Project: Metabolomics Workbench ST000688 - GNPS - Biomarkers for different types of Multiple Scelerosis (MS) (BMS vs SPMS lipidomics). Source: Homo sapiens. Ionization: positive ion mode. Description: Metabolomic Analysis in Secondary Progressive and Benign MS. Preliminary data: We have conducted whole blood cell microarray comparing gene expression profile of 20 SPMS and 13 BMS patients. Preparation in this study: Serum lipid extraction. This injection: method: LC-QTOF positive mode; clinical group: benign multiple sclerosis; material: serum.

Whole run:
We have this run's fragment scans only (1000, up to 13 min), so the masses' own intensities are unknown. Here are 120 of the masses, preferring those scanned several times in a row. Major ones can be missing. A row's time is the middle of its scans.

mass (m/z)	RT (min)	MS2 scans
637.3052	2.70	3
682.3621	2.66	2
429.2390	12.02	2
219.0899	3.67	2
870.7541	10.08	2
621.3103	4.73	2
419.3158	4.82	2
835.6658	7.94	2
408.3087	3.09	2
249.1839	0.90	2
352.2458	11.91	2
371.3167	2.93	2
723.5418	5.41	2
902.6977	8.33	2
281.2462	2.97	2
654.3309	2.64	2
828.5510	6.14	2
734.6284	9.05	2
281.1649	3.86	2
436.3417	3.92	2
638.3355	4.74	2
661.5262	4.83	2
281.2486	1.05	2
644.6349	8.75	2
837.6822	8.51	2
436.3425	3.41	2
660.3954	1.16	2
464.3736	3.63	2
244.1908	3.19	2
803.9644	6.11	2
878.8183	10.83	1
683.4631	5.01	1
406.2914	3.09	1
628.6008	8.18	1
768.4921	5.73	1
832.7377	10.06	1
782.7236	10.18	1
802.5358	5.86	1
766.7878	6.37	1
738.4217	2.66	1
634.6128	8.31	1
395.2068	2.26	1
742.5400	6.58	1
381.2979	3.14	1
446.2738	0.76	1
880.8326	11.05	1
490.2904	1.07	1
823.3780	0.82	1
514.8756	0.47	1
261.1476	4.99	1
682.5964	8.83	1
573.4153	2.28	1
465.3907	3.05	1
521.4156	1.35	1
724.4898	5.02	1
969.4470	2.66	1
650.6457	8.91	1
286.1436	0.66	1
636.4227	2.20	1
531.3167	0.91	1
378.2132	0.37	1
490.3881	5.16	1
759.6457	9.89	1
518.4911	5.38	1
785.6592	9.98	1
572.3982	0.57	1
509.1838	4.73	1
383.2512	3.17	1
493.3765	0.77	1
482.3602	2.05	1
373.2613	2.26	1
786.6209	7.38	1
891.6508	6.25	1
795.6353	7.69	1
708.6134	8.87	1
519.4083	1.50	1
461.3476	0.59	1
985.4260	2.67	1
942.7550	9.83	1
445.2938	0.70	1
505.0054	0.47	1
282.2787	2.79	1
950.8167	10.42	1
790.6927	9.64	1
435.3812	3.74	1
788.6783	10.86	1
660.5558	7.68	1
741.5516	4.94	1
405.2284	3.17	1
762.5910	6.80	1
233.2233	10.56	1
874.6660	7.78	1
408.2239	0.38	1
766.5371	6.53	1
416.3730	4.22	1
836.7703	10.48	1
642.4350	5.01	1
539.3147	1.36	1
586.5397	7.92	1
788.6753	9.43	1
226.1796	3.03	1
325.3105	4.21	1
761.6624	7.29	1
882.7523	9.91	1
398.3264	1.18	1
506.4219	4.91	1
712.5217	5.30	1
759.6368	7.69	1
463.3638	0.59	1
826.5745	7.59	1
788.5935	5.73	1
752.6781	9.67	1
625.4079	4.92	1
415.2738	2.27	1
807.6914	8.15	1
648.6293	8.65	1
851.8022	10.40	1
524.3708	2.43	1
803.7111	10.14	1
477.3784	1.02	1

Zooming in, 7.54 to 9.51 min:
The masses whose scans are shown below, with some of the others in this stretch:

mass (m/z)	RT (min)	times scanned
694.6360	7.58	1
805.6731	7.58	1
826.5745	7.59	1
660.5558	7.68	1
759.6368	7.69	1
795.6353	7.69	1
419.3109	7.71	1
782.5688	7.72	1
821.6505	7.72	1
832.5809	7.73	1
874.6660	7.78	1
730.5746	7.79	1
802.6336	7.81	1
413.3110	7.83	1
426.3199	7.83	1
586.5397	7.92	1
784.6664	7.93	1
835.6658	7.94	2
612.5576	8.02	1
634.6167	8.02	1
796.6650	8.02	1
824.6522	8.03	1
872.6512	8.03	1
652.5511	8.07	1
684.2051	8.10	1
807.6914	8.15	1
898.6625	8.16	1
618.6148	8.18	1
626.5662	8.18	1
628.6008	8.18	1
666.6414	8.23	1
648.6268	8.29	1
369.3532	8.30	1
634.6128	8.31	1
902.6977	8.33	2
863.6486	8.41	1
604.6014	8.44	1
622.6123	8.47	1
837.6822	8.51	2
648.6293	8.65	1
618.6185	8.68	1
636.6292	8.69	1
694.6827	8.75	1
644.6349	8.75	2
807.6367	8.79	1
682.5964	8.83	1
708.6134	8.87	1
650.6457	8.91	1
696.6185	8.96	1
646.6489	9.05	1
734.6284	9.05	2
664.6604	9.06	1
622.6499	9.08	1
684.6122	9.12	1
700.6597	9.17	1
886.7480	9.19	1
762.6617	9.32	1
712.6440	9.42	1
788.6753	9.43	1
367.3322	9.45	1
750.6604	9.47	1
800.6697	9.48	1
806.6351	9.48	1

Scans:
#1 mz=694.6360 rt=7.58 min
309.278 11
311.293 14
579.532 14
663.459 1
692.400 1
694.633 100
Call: Best ion formula, uncertain: C43H84NO5+. A better scan would help confirm this. Confidence 0.68.

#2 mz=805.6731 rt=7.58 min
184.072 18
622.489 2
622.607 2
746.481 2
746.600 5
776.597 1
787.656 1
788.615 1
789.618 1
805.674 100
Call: Losses from the precursor: C3H9N to 746.600. Best ion formula, uncertain: C45H94N2O7P+. A better scan would help confirm this. Confidence 0.65.

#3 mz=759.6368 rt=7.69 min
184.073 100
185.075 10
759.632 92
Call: C43H88N2O6P+; most likely C43H87N2O6P as [M+H]+. No structure assigned. Confidence 0.97. Likely class: Sphingolipids.

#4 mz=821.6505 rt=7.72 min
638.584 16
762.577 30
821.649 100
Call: C46H91N2NaO6P+; most likely C46H91N2O6P as [M+Na]+. No structure assigned. Confidence 0.98. Likely class: Sphingolipids.

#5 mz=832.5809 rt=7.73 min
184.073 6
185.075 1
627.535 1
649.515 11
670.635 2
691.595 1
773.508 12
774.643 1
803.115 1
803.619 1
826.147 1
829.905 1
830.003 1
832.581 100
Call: C46H84NNaO8P+; most likely C46H84NO8P as [M+Na]+. No structure assigned. Confidence 0.90. Likely class: Glycerophospholipids.

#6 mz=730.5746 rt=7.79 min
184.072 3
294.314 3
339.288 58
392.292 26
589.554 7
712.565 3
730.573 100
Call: Fragments: 712.565 C41H79NO6P+, 589.554 C39H73O3+, 339.288 C21H39O3+, 184.072 C5H15NO4P+. The ion is C41H81NO7P+. Confidence 1.00. Likely class: Glycerophospholipids.

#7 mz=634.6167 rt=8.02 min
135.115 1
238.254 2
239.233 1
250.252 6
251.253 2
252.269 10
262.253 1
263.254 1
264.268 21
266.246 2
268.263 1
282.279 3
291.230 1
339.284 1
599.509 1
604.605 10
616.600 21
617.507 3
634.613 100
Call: Assigned product ions: 616.600 C41H78NO2+, 604.605 C40H78NO2+, 264.268 C18H34N+, 252.269 C17H34N+. The ion is C41H80NO3+. Confidence 1.00. Likely class: Sphingolipids.

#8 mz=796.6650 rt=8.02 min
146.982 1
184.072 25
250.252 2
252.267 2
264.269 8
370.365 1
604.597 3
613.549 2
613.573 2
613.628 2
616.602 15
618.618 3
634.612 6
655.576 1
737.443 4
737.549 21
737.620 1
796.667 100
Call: Lipid: HexCer 18:1;O2/23:1 (C47H89NO8, [M+H]+).

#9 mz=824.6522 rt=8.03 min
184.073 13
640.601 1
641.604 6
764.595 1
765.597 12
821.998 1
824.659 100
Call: Fragment formulas: 764.595 C45H83NO6P+, 184.073 C5H15NO4P+. [M+H]+ of PC O-40:4, C48H90NO7P (rule-based lipid annotation).

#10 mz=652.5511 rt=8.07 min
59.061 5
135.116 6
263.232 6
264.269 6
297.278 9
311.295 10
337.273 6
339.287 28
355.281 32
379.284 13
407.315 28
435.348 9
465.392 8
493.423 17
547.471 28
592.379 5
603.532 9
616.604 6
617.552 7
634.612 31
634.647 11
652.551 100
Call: Assigned ions: 407.315 C25H43O4+, 355.281 C21H39O4+. Lipid: TG 36:2 (C39H70O6, [M+NH4]+). Sum composition; the individual chains are not resolved.

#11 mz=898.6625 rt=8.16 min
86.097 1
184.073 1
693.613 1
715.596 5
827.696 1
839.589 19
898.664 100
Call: C52H94NNaO7P+; most likely C52H94NO7P as [M+Na]+. No structure assigned. Confidence 0.95. Likely class: Glycerophospholipids.

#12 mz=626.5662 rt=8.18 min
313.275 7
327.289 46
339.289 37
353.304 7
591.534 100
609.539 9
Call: C38H76NO5+; most likely C38H72O5 as [M+NH4]+. No structure assigned. Confidence 1.00. Likely class: Glycerolipids.

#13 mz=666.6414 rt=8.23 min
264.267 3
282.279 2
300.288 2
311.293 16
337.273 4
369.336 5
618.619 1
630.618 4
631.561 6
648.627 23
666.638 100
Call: Losses from the precursor: H2O to 648.627, 2 H2O to 630.618. Fragments: 648.627 C42H82NO3+, 630.618 C42H80NO2+, 369.336 C23H45O3+, 337.273 C21H37O3+, 311.293 C20H39O2+, 264.267 C18H34N+. A weak lead: Cer 42:1;O3, C42H83NO4, [M+H]+. Confidence 0.50.

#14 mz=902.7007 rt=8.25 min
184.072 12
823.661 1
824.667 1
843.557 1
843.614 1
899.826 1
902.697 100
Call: Lipid PC O-46:7 (C54H96NO7P, [M+H]+); chains and positions are not fixed. Confidence 0.99.

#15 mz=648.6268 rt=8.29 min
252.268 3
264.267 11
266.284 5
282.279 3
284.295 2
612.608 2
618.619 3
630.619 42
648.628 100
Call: Appears at about the same time as scan 13, and the two masses fit one molecule, C42H83NO4, as [M+H]+ there and [M+H-H2O]+ here. So this ion is probably C42H82NO3+.

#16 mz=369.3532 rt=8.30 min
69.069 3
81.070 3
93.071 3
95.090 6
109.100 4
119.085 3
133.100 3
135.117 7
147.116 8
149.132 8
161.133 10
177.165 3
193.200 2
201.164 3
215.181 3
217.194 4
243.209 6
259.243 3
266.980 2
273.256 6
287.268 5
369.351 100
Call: Best ion formula, uncertain: C27H45+. Confidence 0.84. Likely class: Steroids and steroid derivatives.

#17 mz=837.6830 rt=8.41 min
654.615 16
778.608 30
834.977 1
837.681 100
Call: Lipid SM 42:1;O2 (C47H95N2O6P, [M+Na]+); chains and positions are not fixed. Confidence 0.94.

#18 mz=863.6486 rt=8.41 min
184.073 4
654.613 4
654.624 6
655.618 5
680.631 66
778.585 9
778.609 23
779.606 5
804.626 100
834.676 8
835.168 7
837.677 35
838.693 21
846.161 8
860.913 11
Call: Best ion formula, uncertain: C53H92KO6+. This ion alone may not settle the call.

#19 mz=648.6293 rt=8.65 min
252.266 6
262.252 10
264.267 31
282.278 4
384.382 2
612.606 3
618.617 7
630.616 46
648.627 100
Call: Assigned product ions: 630.616 C42H80NO2+, 618.617 C41H80NO2+, 282.278 C18H36NO+, 264.267 C18H34N+, 262.252 C18H32N+, 252.266 C17H34N+. Level 3: Cer 42:2;O2 | C42H81NO3 | [M+H]+.

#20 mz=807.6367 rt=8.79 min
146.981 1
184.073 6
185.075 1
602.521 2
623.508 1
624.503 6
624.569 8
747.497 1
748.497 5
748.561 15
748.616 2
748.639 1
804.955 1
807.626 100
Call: Losses from the precursor: C3H9N to 748.561. Probably SM 40:2;O2, C45H89N2O6P, as [M+Na]+. Confidence 0.79.

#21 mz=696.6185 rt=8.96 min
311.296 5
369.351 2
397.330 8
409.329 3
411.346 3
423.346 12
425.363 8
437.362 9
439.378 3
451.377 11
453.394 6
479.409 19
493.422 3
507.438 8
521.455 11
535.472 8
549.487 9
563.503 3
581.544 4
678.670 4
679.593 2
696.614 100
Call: Losses from the precursor: NH3 to 679.593. Best ion formula, uncertain: C42H82NO6+.

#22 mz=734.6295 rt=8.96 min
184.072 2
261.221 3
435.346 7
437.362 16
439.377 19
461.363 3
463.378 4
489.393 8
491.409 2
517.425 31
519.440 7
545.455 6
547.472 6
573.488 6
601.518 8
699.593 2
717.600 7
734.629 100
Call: Lipid: TG 42:3 (C45H80O6, [M+NH4]+). Only the total of carbons and double bonds is known.

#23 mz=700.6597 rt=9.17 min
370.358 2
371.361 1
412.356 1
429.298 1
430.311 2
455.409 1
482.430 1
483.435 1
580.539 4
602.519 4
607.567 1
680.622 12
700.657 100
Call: Best ion formula, uncertain: C44H87NNaO3+. This ion alone may not settle the call.

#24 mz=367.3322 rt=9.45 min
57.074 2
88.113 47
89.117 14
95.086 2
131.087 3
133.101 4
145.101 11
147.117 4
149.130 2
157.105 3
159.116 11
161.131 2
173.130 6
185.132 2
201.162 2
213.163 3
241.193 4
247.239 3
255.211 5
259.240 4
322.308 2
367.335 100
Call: Small ions: 159.116 C12H15+, 147.117 C11H15+, 145.101 C11H13+, 133.101 C10H13+, 88.113 C5H14N+. Formula candidates: C22H43N2O2+, score 0.34. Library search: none.

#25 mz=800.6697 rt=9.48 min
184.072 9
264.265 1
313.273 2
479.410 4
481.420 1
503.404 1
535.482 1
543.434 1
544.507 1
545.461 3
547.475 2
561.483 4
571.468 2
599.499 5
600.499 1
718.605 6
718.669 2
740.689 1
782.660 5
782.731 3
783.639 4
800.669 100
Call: Losses from the precursor: NH3 to 783.639, H2O to 782.660. Formula: undetermined. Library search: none.

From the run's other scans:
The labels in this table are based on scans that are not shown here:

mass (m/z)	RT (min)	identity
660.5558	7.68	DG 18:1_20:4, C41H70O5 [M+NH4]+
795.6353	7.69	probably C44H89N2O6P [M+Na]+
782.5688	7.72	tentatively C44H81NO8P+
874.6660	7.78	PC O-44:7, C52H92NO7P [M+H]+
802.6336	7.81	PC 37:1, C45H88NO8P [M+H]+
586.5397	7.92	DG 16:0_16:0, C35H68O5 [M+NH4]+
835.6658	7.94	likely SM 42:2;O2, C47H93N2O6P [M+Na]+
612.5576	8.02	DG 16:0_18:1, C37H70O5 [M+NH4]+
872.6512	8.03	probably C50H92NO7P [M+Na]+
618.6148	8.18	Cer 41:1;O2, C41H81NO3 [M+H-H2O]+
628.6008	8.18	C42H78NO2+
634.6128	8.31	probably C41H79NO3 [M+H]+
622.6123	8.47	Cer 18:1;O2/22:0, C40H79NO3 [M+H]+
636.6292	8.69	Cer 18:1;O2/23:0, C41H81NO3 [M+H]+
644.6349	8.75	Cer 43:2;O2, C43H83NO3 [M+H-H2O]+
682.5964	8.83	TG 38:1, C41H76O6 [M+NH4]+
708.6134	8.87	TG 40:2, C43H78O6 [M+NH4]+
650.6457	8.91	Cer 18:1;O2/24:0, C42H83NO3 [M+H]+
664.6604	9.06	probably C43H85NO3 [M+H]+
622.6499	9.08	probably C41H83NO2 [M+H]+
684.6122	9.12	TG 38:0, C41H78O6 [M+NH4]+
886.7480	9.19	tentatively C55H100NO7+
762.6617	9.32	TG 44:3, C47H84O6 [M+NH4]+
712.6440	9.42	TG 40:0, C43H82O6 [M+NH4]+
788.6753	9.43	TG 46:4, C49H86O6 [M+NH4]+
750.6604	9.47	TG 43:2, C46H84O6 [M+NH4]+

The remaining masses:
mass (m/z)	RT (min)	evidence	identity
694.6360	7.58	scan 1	tentatively C43H84NO5+
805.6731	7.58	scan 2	tentatively C45H94N2O7P+
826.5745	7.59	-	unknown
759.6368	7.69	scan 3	probably C43H87N2O6P [M+H]+
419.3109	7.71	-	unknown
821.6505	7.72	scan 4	probably C46H91N2O6P [M+Na]+
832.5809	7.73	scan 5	probably C46H84NO8P [M+Na]+
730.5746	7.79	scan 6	C41H81NO7P+
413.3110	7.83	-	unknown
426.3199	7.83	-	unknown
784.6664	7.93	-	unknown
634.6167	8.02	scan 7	C41H80NO3+
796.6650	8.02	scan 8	HexCer 18:1;O2/23:1, C47H89NO8 [M+H]+
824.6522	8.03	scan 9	PC O-40:4, C48H90NO7P [M+H]+
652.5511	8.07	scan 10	TG 36:2, C39H70O6 [M+NH4]+
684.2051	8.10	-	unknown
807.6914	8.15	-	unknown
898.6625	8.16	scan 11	probably C52H94NO7P [M+Na]+
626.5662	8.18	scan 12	probably C38H72O5 [M+NH4]+
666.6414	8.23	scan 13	tentatively Cer 42:1;O3, C42H83NO4 [M+H]+
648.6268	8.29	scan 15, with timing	probably [M+H-H2O]+ of the molecule that gives 666.6414 (tentatively Cer 42:1;O3)
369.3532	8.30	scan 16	tentatively C27H45+
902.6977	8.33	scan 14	PC O-46:7, C54H96NO7P [M+H]+
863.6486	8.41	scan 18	tentatively C53H92KO6+
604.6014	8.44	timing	probably [M+H-H2O]+ of the molecule that gives 622.6123 (Cer 18:1;O2/22:0)
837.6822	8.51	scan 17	SM 42:1;O2, C47H95N2O6P [M+Na]+
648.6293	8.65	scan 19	Cer 42:2;O2, C42H81NO3 [M+H]+
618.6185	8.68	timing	probably [M+H-H2O]+ of the molecule that gives 636.6292 (Cer 18:1;O2/23:0)
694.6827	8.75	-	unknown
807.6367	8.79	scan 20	likely SM 40:2;O2, C45H89N2O6P [M+Na]+
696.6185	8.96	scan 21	tentatively C42H82NO6+
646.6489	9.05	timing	probably [M+H-H2O]+ of the molecule that gives 664.6604 (C43H85NO3)
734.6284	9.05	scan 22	TG 42:3, C45H80O6 [M+NH4]+
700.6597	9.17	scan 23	tentatively C44H87NNaO3+
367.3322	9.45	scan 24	unknown
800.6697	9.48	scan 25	unknown
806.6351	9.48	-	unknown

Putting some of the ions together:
- At 8.23 min, 2 masses probably come from one molecule, tentatively Cer 42:1;O3 (C42H83NO4): 666.6414 [M+H]+ and 648.6268 [M+H-H2O]+.
- At 8.47 min, 2 masses probably come from one molecule, Cer 18:1;O2/22:0 (C40H79NO3): 622.6123 [M+H]+ and 604.6014 [M+H-H2O]+.
- At 8.69 min, 2 masses probably come from one molecule, Cer 18:1;O2/23:0 (C41H81NO3): 636.6292 [M+H]+ and 618.6185 [M+H-H2O]+.
- At 9.06 min, 2 masses probably come from one molecule, C43H85NO3: 664.6604 [M+H]+ and 646.6489 [M+H-H2O]+.